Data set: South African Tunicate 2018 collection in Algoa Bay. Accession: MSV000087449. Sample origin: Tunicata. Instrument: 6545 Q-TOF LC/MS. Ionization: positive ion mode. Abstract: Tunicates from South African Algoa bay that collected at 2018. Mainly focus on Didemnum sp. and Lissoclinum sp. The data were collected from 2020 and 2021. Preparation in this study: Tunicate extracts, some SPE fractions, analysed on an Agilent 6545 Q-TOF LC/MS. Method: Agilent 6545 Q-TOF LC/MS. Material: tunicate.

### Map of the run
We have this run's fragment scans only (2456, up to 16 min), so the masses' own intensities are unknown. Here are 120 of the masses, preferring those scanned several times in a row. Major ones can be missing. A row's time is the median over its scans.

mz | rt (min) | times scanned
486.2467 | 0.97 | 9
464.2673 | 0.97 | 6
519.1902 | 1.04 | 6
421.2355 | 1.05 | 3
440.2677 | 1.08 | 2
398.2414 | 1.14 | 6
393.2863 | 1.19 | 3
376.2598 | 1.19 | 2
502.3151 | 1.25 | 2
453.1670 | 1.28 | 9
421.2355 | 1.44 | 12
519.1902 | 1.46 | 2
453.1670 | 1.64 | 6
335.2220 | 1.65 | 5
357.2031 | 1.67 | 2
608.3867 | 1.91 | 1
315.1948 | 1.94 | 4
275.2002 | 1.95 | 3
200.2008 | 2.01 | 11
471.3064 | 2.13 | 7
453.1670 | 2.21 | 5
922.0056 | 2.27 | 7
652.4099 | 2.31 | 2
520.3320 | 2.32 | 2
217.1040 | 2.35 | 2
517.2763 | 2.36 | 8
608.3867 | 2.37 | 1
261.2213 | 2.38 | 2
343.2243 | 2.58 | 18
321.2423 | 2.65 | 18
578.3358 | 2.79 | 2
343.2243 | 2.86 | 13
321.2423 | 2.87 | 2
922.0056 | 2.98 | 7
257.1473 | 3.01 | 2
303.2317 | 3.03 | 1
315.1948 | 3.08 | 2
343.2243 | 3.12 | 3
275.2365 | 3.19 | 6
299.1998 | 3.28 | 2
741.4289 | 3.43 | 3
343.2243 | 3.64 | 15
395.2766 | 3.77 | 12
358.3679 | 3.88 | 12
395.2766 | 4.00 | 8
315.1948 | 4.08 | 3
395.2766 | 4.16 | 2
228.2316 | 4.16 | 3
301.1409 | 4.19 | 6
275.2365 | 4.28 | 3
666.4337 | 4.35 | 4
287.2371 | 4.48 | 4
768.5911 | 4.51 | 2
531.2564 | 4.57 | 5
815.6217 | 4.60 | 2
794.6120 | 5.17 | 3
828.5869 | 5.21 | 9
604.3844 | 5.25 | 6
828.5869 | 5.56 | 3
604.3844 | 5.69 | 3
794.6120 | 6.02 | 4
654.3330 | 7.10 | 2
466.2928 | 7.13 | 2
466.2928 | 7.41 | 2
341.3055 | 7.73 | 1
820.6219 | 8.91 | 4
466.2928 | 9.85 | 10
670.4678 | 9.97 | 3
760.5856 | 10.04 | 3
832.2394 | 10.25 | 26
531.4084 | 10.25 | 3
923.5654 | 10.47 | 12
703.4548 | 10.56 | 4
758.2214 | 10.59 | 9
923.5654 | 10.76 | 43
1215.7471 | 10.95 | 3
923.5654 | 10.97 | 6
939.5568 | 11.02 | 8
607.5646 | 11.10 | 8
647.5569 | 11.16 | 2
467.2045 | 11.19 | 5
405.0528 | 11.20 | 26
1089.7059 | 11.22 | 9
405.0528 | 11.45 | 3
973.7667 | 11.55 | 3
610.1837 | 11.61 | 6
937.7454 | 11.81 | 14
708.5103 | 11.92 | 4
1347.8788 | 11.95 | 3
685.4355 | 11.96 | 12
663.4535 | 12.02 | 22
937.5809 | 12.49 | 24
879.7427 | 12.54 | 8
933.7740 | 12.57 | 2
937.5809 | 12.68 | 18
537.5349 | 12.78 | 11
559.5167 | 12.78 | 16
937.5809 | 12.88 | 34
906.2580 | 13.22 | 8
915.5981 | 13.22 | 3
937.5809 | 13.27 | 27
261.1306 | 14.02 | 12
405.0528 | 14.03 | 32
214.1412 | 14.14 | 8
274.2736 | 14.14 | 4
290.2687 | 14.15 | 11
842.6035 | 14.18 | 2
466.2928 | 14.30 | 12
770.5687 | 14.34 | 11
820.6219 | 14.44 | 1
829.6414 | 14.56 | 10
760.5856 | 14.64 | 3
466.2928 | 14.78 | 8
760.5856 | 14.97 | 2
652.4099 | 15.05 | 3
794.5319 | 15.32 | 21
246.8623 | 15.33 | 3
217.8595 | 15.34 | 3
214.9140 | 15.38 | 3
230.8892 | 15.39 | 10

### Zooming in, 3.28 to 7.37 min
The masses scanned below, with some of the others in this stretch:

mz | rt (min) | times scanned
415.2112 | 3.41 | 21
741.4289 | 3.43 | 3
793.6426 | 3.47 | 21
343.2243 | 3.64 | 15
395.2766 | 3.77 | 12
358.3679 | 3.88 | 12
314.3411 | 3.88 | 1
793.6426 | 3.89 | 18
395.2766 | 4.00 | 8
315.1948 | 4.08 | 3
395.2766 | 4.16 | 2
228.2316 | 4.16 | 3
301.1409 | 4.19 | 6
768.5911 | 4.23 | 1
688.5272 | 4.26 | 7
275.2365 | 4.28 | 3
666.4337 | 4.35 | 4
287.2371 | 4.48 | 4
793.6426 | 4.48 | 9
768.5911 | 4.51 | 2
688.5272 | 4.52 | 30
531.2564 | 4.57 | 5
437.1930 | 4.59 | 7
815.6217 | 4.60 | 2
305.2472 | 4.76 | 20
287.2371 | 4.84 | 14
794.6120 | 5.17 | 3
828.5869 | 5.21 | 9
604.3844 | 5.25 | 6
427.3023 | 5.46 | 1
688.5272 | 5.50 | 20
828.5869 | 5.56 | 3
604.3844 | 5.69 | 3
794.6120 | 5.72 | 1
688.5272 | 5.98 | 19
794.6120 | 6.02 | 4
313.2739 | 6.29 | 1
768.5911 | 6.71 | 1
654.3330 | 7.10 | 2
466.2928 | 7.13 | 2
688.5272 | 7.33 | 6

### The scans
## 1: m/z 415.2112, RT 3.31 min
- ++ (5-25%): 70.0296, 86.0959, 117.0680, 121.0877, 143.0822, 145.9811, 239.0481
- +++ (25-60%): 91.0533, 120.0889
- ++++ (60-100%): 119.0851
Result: Fragments with one fitting formula: 119.0851 C9H11+, 91.0533 C7H7+, 86.0959 C5H12N+, 70.0296 C3H4NO+. Possible markers: 91.0533 (benzyl or tropylium).

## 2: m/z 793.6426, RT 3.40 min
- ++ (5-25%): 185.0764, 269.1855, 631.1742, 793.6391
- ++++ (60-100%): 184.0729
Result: Likely formula C43H86NO8P ([M+NH4]+, ion C43H90N2O8P+). Confidence 0.86. Class: Glycerophospholipids. This scan alone may not settle the call.

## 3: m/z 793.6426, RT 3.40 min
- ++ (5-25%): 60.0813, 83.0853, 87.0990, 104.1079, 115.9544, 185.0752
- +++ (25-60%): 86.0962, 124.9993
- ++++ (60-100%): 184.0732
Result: Ion formula probably C43H90N2O8P+. Confidence 0.86. Class: Glycerophospholipids. This scan alone may not settle the call.

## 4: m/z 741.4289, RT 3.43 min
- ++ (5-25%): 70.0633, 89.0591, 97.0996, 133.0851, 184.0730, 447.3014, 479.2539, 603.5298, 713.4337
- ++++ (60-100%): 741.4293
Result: Losses from the precursor: CO to 713.4337. Fragments with one fitting formula: 89.0591 C4H9O2+. Possible markers: 89.0591 (polyethylene glycol unit).

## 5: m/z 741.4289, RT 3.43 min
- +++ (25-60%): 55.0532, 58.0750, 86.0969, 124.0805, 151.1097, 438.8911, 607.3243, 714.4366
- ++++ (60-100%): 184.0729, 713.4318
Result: Losses from the precursor: CO to 713.4318. Fragments with one fitting formula: 86.0969 C5H12N+.

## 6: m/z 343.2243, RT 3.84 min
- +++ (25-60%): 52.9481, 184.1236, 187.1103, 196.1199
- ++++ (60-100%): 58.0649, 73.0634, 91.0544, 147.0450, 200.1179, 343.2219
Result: Ion formula probably C20H32NaO3+. This scan alone may not settle the call.

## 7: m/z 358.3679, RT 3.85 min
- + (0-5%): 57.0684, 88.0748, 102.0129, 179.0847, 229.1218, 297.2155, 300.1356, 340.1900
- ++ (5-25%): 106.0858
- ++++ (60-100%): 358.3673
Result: Ion formula probably C22H48NO2+.

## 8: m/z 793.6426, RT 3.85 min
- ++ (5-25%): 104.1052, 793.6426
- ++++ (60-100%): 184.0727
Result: Likely formula C43H86NO8P ([M+NH4]+, ion C43H90N2O8P+). Confidence 0.90. Class: Glycerophospholipids.

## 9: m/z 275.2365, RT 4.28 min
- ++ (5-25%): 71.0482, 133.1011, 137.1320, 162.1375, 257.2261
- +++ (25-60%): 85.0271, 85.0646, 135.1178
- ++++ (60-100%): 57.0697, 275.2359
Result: Assigned product ions: 257.2261 C19H29+, 137.1320 C10H17+, 133.1011 C10H13+, 85.0646 C5H9O+, 71.0482 C4H7O+, 57.0697 C4H9+. Composition C19H31O+; not identified further. Confidence 0.92.

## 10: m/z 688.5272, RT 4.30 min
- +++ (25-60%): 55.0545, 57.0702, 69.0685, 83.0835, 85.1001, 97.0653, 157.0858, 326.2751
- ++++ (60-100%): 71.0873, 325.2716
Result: Fragments: 57.0702 C4H9+, 55.0545 C4H7+. Ion formula probably C38H75NO7P+.

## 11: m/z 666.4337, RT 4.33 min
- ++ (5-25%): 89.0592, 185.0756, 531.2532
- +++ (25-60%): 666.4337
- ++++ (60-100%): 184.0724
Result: Fragments: 184.0724 C5H15NO4P+, 89.0592 C4H9O2+. Tentatively the lipid PC 25:1;O2 (C33H64NO10P, [M+H]+). Confidence 0.78.

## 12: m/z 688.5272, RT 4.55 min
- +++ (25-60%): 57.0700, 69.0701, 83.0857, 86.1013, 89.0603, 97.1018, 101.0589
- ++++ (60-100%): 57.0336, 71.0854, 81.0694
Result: Fragment formulas: 81.0694 C6H9+, 71.0854 C5H11+, 57.0700 C4H9+, 57.0336 C3H5O+. Ion formula probably C38H75NO7P+. Confidence 0.66.

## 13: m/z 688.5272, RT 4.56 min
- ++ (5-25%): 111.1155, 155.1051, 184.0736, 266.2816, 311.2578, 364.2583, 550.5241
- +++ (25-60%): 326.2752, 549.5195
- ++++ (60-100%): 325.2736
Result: Composition C38H75NO7P+; not identified further.

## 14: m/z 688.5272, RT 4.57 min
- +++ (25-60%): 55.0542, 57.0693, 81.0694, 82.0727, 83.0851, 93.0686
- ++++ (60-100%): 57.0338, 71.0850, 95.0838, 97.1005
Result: Peaks explained: 97.1005 C7H13+, 71.0850 C5H11+, 57.0338 C3H5O+. Ion formula probably C38H75NO7P+. Confidence 0.66.

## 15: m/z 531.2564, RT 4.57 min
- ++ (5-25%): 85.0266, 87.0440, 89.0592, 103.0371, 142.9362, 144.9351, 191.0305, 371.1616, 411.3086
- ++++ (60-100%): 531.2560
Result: Ion formula probably C27H40NaO9+.

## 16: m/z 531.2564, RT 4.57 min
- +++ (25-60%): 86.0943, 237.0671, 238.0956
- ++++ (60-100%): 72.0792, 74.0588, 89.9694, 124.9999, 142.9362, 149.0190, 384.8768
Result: Ion formula probably C27H40NaO9+. This scan alone may not settle the call. Much of the strong signal is not assigned to this ion.

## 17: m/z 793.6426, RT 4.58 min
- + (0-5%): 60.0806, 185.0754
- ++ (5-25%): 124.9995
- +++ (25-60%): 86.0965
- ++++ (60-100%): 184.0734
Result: Assigned ions: 184.0734 C5H15NO4P+, 86.0965 C5H12N+. Likely formula C43H86NO8P ([M+NH4]+, ion C43H90N2O8P+). Confidence 0.89. Class: Glycerophospholipids.

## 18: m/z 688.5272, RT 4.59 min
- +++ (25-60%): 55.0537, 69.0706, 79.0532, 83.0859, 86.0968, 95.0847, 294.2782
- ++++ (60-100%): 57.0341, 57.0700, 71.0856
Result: Composition C38H75NO7P+; not identified further. Confidence 0.98. Class: Glycerophospholipids. This scan alone may not settle the call.

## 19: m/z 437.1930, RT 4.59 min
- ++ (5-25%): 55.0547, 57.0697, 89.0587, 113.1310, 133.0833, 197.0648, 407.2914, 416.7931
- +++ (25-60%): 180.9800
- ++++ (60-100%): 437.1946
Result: Composition C24H30NaO6+; not identified further. This scan alone may not settle the call.

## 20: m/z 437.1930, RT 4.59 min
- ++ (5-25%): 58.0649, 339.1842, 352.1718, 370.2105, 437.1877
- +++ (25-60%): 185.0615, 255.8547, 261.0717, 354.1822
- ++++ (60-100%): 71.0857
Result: Ion formula probably C24H30NaO6+. This scan alone may not settle the call. Confidence 0.70.
Chance of each structure for C24H30O6 [M+Na]+: 0.13 Eplerenone, COC(=O)C1CC2=CC(=O)CCC2(C)C23OC2CC2(C)C(CCC24CCC(=O)O4)C13; 0.87 not listed

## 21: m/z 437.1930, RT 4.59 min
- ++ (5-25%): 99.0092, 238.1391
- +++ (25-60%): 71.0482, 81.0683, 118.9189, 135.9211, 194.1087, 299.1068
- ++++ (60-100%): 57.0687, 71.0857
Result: Ion formula probably C24H30NaO6+. Confidence 0.65.

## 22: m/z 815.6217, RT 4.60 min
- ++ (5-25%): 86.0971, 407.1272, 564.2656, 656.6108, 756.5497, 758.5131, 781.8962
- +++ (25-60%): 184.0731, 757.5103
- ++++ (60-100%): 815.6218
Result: Losses from the precursor: C3H9N to 756.5497. Ion formula probably C43H89N2NaO8P+. This ion alone may not settle the call. Confidence 0.83.

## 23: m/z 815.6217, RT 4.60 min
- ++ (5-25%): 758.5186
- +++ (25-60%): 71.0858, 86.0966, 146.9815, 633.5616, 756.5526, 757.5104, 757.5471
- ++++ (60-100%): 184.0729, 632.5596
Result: Ion formula probably C43H89N2NaO8P+. This ion alone may not settle the call. Confidence 0.78.

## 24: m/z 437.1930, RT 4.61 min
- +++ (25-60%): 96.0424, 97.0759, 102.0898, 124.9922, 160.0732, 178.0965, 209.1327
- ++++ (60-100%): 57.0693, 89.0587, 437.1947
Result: Composition C24H30NaO6+; not identified further. This scan alone may not settle the call. Confidence 0.90.

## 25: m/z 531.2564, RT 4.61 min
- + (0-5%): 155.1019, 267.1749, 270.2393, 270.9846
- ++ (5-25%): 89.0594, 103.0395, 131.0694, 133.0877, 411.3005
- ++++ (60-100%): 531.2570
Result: Ion formula probably C27H40NaO9+. Confidence 0.55.

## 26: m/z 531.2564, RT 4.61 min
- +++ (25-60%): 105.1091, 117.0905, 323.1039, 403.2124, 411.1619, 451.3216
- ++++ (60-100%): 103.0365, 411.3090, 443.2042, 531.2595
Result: Ion formula probably C27H40NaO9+.

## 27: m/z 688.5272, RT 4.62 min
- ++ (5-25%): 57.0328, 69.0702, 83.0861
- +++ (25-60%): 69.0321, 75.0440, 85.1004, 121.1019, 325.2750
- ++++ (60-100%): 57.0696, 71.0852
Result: Composition C38H75NO7P+; not identified further. Confidence 0.96. Class: Glycerophospholipids. This scan alone may not settle the call.

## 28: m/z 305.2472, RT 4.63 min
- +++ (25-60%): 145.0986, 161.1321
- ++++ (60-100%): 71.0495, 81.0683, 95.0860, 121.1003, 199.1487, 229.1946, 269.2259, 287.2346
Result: Losses from the precursor: 2 H2O to 269.2259. Composition C20H33O2+; not identified further.

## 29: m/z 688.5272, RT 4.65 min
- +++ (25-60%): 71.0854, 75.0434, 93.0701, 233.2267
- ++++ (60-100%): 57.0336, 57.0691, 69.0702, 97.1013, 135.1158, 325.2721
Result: Likely formula C38H74NO7P ([M+H]+, ion C38H75NO7P+). This scan alone may not settle the call. Confidence 0.76.

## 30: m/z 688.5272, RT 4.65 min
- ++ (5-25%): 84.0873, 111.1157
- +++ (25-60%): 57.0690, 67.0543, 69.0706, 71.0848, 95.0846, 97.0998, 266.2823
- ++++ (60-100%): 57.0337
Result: Tentatively the lipid PE 33:0 (C38H76NO8P, [M+H-H2O]+). Confidence 0.57.

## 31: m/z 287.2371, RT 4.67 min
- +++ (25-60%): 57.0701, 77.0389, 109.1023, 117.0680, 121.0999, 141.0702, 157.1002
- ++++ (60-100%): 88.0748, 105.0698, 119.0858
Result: Fragments with one fitting formula: 157.1002 C12H13+, 119.0858 C9H11+, 105.0698 C8H9+, 77.0389 C6H5+, 57.0701 C4H9+.

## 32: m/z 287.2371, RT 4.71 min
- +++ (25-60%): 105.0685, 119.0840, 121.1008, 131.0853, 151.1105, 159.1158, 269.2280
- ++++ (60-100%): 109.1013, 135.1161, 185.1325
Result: Composition C20H31O+; not identified further. Confidence 1.00.

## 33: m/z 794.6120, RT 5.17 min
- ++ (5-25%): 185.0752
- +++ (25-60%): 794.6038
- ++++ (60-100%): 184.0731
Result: Likely formula C46H84NO7P ([M+H]+, ion C46H85NO7P+). Confidence 0.84. Class: Glycerophospholipids.

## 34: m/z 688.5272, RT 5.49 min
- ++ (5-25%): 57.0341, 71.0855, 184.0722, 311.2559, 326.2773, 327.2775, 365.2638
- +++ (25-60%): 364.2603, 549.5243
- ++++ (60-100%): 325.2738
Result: Composition C38H75NO7P+; not identified further. Confidence 1.00.

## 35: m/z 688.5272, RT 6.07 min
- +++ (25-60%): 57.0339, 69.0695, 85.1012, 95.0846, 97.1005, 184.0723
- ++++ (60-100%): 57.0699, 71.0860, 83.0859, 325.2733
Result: Fragments: 325.2733 C20H37O3+, 83.0859 C6H11+, 57.0699 C4H9+. Composition C38H75NO7P+; not identified further. Confidence 0.98.

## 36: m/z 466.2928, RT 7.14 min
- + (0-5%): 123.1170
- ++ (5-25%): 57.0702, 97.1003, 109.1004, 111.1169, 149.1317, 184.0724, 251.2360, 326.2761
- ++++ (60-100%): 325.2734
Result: Composition C22H45NO7P+; not identified further. Confidence 1.00. Class: Glycerophospholipids.

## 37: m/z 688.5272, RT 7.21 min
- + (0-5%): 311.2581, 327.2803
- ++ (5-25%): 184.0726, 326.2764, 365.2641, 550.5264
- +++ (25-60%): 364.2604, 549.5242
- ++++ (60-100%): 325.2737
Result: Composition C38H75NO7P+; not identified further. Confidence 1.00. Class: Glycerophospholipids.

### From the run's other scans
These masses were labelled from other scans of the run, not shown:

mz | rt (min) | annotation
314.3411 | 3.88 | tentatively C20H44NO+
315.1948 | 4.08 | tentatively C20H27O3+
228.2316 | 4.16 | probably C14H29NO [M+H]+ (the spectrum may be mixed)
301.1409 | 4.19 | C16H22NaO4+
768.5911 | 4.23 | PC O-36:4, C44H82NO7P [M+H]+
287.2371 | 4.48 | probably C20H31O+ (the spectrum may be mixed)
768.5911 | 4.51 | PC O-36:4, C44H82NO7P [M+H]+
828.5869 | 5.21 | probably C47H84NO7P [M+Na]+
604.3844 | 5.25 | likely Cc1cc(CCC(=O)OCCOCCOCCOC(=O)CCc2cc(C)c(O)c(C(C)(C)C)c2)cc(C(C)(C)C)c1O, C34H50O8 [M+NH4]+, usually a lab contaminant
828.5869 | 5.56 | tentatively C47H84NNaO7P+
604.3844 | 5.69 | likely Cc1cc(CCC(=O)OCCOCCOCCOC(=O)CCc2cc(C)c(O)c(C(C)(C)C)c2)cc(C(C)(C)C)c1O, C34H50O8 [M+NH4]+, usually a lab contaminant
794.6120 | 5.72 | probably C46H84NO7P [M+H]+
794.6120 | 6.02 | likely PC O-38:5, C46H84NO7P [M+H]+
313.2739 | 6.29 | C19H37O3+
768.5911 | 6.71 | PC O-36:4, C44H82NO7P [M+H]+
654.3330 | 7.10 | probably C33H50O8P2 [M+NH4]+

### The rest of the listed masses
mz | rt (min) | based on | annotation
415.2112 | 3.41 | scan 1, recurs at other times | unlabelled (perhaps background, or a peak's tail)
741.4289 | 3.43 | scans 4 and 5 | unlabelled
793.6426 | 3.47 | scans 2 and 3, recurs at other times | probably C43H86NO8P [M+NH4]+ (perhaps background, or a peak's tail)
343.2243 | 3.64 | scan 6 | tentatively C20H32NaO3+
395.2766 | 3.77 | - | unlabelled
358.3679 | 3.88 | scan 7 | tentatively C22H48NO2+
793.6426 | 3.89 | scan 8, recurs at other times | probably C43H86NO8P [M+NH4]+ (perhaps background, or a peak's tail)
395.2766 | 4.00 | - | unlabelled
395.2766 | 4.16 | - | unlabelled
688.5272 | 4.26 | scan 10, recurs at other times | tentatively C38H75NO7P+ (perhaps background, or a peak's tail)
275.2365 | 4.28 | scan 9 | C19H31O+
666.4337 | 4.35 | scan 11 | tentatively PC 25:1;O2, C33H64NO10P [M+H]+
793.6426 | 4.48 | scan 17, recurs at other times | probably C43H86NO8P [M+NH4]+ (perhaps background, or a peak's tail)
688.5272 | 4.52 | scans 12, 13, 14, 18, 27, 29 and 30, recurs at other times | tentatively PE 33:0, C38H76NO8P [M+H-H2O]+ (perhaps background, or a peak's tail)
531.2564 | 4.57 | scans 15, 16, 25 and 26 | tentatively C27H40NaO9+
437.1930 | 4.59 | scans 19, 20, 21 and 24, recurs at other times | probably C24H30NaO6+ (perhaps background, or a peak's tail)
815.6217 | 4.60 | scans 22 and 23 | tentatively C43H89N2NaO8P+
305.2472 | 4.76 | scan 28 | probably C20H33O2+
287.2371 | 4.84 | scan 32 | C20H31O+
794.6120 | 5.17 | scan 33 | probably C46H84NO7P [M+H]+
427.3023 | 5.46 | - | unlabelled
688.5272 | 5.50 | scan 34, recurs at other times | C38H75NO7P+ (perhaps background, or a peak's tail)
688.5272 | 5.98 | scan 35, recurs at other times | C38H75NO7P+ (perhaps background, or a peak's tail)
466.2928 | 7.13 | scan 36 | C22H45NO7P+
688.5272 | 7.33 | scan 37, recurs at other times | C38H75NO7P+ (perhaps background, or a peak's tail)